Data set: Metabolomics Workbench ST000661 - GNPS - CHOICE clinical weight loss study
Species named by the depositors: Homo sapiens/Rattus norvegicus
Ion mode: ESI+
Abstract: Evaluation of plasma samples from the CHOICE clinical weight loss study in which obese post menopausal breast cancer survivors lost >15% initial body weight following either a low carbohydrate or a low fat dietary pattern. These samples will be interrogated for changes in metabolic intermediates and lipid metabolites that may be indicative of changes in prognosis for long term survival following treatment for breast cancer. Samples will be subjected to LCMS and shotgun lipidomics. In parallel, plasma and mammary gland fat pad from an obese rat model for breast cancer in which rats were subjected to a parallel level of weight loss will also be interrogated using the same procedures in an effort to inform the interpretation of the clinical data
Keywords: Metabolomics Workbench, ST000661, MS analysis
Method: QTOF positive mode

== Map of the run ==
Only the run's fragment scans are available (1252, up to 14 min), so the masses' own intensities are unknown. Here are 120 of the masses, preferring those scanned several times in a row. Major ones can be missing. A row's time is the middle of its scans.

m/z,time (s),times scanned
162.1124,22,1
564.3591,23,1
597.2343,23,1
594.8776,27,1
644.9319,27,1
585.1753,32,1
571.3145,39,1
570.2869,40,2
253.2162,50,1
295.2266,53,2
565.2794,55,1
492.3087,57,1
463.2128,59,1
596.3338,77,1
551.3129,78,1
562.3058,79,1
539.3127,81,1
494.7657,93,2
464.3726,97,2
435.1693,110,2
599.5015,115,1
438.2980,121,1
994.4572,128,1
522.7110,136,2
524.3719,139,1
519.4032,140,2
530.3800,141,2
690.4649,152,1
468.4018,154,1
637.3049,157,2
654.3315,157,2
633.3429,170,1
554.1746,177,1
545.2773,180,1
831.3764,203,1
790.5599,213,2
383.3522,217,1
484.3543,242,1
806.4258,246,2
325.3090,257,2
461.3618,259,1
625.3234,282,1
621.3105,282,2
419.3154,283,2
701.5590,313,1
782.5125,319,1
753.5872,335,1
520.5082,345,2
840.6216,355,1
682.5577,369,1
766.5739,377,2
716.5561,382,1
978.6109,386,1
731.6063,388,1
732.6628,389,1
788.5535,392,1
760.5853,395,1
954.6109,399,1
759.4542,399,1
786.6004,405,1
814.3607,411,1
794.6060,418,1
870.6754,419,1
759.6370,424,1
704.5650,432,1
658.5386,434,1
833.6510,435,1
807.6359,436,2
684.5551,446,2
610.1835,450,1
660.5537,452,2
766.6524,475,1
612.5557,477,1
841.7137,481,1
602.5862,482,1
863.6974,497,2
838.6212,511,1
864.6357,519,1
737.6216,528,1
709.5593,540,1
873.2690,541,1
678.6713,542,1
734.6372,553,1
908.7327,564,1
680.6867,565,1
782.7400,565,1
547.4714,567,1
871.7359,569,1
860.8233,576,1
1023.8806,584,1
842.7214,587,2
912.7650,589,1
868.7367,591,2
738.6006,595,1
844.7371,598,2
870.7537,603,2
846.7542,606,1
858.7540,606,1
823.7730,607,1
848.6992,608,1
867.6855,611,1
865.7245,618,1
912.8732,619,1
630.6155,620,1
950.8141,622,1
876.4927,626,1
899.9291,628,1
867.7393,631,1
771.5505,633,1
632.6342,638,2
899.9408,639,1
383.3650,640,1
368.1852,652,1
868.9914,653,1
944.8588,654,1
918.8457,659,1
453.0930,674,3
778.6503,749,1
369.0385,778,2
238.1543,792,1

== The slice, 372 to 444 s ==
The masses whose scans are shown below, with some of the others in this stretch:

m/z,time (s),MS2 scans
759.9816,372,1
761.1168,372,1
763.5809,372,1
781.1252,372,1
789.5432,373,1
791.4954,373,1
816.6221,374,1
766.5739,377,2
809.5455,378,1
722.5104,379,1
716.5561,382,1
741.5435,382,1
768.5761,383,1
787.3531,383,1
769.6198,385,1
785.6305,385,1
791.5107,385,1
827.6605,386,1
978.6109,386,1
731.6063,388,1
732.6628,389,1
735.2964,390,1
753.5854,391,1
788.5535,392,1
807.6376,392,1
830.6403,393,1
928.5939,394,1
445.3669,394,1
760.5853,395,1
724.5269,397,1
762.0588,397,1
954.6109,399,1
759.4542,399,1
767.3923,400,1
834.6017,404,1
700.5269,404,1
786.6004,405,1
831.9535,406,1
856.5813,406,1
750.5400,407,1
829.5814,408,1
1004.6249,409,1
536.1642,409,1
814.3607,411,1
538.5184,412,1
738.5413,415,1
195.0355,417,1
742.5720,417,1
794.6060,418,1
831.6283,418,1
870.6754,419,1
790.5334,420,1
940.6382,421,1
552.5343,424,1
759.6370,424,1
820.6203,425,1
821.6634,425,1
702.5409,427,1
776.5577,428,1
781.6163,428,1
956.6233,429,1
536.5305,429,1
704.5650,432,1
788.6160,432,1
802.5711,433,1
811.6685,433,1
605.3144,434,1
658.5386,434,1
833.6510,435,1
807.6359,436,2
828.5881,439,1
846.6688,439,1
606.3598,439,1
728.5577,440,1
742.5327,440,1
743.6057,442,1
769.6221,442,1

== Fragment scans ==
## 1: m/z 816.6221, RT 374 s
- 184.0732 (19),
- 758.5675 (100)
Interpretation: Tentative composition C44H87N3O8P+. This ion alone may not settle the call.

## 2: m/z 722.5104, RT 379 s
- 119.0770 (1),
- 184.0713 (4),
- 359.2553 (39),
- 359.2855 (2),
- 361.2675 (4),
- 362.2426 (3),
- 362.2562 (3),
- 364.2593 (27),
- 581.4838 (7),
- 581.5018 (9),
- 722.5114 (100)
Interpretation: Composition C41H73NO7P+; not identified further.

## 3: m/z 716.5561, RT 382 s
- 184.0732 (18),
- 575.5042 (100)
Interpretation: Likely the lipid PC O-32:2 (C40H78NO7P, [M+H]+). This scan alone may not settle the call.

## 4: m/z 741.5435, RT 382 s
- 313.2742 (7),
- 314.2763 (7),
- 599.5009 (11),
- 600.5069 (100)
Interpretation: Tentative composition C42H78O8P+. This ion alone may not settle the call.

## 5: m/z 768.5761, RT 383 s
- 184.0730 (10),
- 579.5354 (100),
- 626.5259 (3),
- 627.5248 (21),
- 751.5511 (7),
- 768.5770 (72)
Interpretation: Fragment formulas: 751.5511 C40H80O10P+, 579.5354 C37H71O4+. PG 34:0, C40H79O10P, [M+NH4]+; phosphatidylglycerol (or its isomer BMP) by its class-specific fragments. Only the total of carbons and double bonds is known.

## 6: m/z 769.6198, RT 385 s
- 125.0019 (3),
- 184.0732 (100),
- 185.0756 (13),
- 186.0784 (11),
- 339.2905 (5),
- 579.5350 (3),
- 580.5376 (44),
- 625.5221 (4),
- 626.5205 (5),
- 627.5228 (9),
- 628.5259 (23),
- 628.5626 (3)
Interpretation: Level 4: C44H86N2O6P+.

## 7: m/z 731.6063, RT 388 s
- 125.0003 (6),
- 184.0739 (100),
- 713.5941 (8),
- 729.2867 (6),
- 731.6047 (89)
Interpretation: Assigned product ions: 713.5941 C41H82N2O5P+, 184.0739 C5H15NO4P+, 125.0003 C2H6O4P+. Lipid: SM 36:1;O2 (C41H83N2O6P, [M+H]+). Sum composition; the individual chains are not resolved.

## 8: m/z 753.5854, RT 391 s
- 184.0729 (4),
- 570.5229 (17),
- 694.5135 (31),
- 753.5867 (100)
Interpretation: Appears at about the same time as scan 7, and together they fit one molecule, C41H83N2O6P, as [M+H]+ there and [M+Na]+ here. [M+Na]+ of SM 36:1;O2, C41H83N2O6P.

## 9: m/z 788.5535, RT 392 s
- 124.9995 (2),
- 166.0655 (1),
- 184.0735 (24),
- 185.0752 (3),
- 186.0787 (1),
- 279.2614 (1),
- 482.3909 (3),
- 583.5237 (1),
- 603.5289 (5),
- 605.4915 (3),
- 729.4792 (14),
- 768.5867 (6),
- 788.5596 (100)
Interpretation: Neutral losses: C3H9N to 729.4792. Tentative composition C44H80NNaO7P+. This ion alone may not settle the call.

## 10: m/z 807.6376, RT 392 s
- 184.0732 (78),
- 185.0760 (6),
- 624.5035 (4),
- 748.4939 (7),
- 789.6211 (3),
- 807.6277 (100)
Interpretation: A weak lead: SM 42:5;O2, C47H87N2O6P, [M+H]+.

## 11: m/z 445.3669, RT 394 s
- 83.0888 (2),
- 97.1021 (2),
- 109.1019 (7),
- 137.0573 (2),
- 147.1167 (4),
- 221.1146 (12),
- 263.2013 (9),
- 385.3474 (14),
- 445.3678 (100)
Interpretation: Neutral losses: C2H4O2 to 385.3474. Tentative composition C29H49O3+. Likely class: Steroids and steroid derivatives.
Chance of each structure for C29H48O3 [M+H]+: CC(=O)OC1CCC2(C)C3CCC4(C)C(C(C)CCCC(C)C)CCC4C3CC3OC32C1, p=16%; CC(=O)OC1CCC2(C)C(C1)C(=O)CC1C2CCC2(C)C(C(C)CCCC(C)C)CCC12, p=11%; CC(=O)OC1CC=C(C)C2CCC3(C)C(C(C)CCCC(C)C)CCC3C2CCC(=O)C1, p=9%; CC(=O)OC1CC2(C)C(CCC3C2CCC2(C)C(C(C)CCCC(C)C)CCC32)CC1=O, p=7%; CC(=O)OCC(C)CCCC(C)C1CCC2C3CC(=O)C4CCCCC4(C)C3CCC12C, p=5%; other, p=52%

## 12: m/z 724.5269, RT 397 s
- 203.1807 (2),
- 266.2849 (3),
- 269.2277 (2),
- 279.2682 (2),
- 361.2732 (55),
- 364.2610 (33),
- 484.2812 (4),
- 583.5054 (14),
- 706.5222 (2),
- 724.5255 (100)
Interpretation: A weak lead: PE O-36:5, C41H74NO7P, [M+H]+.

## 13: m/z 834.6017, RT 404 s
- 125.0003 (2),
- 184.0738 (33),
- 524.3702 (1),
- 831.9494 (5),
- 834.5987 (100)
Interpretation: Fragment formulas: 184.0738 C5H15NO4P+, 125.0003 C2H6O4P+. Level 3: PC 40:6 | C48H84NO8P | [M+H]+.

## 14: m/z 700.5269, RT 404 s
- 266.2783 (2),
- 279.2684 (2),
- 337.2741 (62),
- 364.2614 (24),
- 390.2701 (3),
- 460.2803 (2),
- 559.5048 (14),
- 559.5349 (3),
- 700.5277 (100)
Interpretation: Assigned product ions: 364.2614 C18H39NO4P+, 337.2741 C21H37O3+. A weak lead: PE O-34:3, C39H74NO7P, [M+H]+.

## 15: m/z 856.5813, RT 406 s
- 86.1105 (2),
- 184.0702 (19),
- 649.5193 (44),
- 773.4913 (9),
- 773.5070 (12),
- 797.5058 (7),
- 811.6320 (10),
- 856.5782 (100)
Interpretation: Comes out with scan 13, and the two masses fit one molecule, C48H84NO8P, as [M+H]+ there and [M+Na]+ here. Neutral losses: C3H9N to 797.5058. A weak lead: PC 40:6, C48H84NO8P, [M+Na]+. This scan alone may not settle the call.

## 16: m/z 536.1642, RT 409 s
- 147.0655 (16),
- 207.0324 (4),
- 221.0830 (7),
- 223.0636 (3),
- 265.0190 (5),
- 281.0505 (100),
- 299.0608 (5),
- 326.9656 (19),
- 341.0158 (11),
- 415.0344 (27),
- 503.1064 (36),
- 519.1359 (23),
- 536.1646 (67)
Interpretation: Likely siloxane background ion.

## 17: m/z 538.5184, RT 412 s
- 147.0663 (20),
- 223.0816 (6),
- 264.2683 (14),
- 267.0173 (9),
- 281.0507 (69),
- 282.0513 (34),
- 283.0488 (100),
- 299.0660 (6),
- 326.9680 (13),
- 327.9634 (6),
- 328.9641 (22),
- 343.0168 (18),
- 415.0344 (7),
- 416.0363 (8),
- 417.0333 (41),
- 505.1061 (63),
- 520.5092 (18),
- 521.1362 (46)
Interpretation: Neutral losses: H2O to 520.5092. Composition C34H68NO3+; not identified further. Some main peaks are unassigned, so the spectrum may be mixed.

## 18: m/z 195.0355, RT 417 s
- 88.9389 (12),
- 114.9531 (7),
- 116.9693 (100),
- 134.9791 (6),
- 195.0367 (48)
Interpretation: Likely inorganic or metal-containing ion.

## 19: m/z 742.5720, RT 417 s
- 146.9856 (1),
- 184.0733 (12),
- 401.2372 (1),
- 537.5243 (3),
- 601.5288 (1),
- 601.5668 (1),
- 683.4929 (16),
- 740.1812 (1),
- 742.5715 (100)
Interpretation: Tentative composition C42H81NO7P+.

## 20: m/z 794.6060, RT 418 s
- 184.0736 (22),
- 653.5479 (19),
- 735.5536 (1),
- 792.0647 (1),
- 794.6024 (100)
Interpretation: ether phosphatidylcholine; PC O-38:5; C46H84NO7P; [M+H]+.

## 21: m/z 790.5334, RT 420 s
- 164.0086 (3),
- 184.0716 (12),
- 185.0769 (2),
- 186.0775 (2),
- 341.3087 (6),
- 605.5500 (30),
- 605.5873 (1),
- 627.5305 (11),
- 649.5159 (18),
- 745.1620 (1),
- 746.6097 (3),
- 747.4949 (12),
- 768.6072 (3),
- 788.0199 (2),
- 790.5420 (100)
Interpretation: Neutral losses: C2H8NO4P to 649.5159. Tentative composition C45H77NO8P+. This scan alone may not settle the call.

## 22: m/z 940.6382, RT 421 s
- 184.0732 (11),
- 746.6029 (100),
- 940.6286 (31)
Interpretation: Tentative composition C53H92NNaO9P+. This ion alone may not settle the call.

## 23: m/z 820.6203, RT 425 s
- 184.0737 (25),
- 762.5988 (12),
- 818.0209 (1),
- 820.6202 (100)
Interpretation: Likely the lipid PC O-40:6 (C48H86NO7P, [M+H]+).

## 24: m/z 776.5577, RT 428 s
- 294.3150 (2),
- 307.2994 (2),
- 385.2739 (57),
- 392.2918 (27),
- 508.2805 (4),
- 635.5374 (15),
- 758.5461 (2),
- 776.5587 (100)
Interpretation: Neutral losses: C2H8NO4P to 635.5374. A weak lead: PE O-40:7, C45H78NO7P, [M+H]+.

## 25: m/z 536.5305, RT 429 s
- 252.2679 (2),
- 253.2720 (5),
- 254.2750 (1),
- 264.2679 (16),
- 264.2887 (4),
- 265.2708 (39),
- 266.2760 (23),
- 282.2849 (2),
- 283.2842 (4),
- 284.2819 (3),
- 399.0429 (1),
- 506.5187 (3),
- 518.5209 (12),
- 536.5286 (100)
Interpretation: Neutral losses: H2O to 518.5209. Tentative composition C35H68NO2+. The selected precursor is its M+2 isotope peak.

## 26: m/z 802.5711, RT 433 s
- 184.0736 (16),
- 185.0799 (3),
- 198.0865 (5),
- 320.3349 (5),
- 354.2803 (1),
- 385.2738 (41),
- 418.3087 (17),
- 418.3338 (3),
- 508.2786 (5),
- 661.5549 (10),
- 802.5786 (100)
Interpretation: Composition C47H81NO7P+; not identified further. Likely class: Glycerophospholipids.

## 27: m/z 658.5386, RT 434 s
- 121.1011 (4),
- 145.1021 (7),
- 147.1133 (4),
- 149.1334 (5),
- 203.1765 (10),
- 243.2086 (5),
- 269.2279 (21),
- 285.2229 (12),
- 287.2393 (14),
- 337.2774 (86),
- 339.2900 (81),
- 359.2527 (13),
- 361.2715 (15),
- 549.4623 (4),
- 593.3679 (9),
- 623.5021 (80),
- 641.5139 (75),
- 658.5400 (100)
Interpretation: Composition C41H72NO5+; not identified further. Likely class: Glycerolipids.

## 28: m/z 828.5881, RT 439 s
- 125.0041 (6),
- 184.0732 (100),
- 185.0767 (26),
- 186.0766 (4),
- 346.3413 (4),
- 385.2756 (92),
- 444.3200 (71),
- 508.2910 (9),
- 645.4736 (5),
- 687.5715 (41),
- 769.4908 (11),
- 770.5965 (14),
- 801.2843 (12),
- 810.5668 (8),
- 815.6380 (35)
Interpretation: Neutral losses: C2H8NO4P to 687.5715. Tentative composition C49H83NO7P+. This scan alone may not settle the call.

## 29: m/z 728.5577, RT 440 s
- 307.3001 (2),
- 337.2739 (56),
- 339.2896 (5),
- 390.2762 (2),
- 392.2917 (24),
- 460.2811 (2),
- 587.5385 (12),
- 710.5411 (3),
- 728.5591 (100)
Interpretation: Neutral losses: C2H8NO4P to 587.5385. A weak lead: PE O-36:3, C41H78NO7P, [M+H]+.

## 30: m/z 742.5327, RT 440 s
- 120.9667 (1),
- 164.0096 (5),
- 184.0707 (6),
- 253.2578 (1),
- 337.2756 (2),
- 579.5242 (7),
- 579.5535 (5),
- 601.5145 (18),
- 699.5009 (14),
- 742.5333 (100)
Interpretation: Neutral losses: C2H8NO4P to 601.5145. Tentative composition C39H78NNaO8P+. Likely class: Glycerophospholipids.

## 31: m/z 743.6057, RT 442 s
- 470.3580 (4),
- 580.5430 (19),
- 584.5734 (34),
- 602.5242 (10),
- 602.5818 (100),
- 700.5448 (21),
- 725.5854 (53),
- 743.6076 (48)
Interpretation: Composition C42H84N2O6P+; not identified further. This scan alone may not settle the call.

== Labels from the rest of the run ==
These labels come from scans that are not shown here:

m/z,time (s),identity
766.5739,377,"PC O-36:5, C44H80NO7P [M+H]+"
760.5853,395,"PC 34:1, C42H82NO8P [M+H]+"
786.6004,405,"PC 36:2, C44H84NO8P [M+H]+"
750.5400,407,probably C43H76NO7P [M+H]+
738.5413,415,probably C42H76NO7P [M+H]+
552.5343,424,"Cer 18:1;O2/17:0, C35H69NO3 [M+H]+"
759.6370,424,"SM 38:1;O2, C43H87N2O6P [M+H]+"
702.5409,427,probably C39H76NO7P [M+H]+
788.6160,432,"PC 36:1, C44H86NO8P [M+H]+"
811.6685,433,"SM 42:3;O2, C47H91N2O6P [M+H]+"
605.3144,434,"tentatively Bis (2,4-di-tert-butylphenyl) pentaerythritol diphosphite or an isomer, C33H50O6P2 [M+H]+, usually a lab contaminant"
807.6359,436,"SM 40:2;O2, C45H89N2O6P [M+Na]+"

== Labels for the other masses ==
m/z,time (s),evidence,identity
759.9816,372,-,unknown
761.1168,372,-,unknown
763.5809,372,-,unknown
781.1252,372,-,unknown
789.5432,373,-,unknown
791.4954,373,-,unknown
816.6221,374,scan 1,tentatively C44H87N3O8P+
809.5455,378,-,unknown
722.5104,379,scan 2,probably C41H73NO7P+
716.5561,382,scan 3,"likely PC O-32:2, C40H78NO7P [M+H]+"
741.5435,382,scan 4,tentatively C42H78O8P+
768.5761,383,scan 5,"PG 34:0 or its isomer BMP, C40H79O10P [M+NH4]+"
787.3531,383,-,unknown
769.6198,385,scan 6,C44H86N2O6P+
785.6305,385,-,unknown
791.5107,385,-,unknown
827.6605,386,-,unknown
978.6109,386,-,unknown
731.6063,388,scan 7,"SM 36:1;O2, C41H83N2O6P [M+H]+"
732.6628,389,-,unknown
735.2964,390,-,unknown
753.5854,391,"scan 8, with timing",probably [M+Na]+ of the molecule that gives 731.6063 (SM 36:1;O2)
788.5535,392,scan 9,tentatively C44H80NNaO7P+
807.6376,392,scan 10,"tentatively SM 42:5;O2, C47H87N2O6P [M+H]+"
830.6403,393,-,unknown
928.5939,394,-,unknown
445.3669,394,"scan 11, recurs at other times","tentatively C29H49O3+ (perhaps background, or a peak's tail)"
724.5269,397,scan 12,"tentatively PE O-36:5, C41H74NO7P [M+H]+"
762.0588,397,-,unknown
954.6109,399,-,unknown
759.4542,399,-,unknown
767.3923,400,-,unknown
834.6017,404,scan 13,"PC 40:6, C48H84NO8P [M+H]+"
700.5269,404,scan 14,"tentatively PE O-34:3, C39H74NO7P [M+H]+"
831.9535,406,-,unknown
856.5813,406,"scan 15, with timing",probably [M+Na]+ of the molecule that gives 834.6017 (PC 40:6)
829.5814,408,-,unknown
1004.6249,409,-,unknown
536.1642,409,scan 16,probably a siloxane background ion
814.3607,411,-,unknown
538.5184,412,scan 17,probably C34H68NO3+ (the spectrum may be mixed)
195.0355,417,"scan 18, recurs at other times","probably an inorganic or metal-containing ion (perhaps background, or a peak's tail)"
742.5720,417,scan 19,tentatively C42H81NO7P+
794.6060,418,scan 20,"PC O-38:5, C46H84NO7P [M+H]+"
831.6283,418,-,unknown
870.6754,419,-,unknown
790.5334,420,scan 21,tentatively C45H77NO8P+
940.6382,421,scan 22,tentatively C53H92NNaO9P+
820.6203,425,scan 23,"likely PC O-40:6, C48H86NO7P [M+H]+"
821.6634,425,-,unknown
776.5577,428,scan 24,"tentatively PE O-40:7, C45H78NO7P [M+H]+"
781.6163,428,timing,probably [M+Na]+ of the molecule that gives 759.6370 (SM 38:1;O2)
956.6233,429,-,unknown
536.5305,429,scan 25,perhaps an isotope peak of C35H68NO2+
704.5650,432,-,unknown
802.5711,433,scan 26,C47H81NO7P+
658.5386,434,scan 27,C41H72NO5+
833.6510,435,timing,probably [M+Na]+ of the molecule that gives 811.6685 (SM 42:3;O2)
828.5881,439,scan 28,tentatively C49H83NO7P+
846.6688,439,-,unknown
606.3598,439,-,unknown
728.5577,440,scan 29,"tentatively PE O-36:3, C41H78NO7P [M+H]+"
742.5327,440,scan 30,tentatively C39H78NNaO8P+
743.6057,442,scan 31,probably C42H84N2O6P+
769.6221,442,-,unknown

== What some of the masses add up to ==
- At 388 s, 2 masses probably come from one molecule, SM 36:1;O2 (C41H83N2O6P): 731.6063 [M+H]+ and 753.5854 [M+Na]+.
- At 404 s, 2 masses probably come from one molecule, PC 40:6 (C48H84NO8P): 834.6017 [M+H]+ and 856.5813 [M+Na]+.
- At 424 s, 2 masses probably come from one molecule, SM 38:1;O2 (C43H87N2O6P): 759.6370 [M+H]+ and 781.6163 [M+Na]+.
- At 433 s, 2 masses probably come from one molecule, SM 42:3;O2 (C47H91N2O6P): 811.6685 [M+H]+ and 833.6510 [M+Na]+.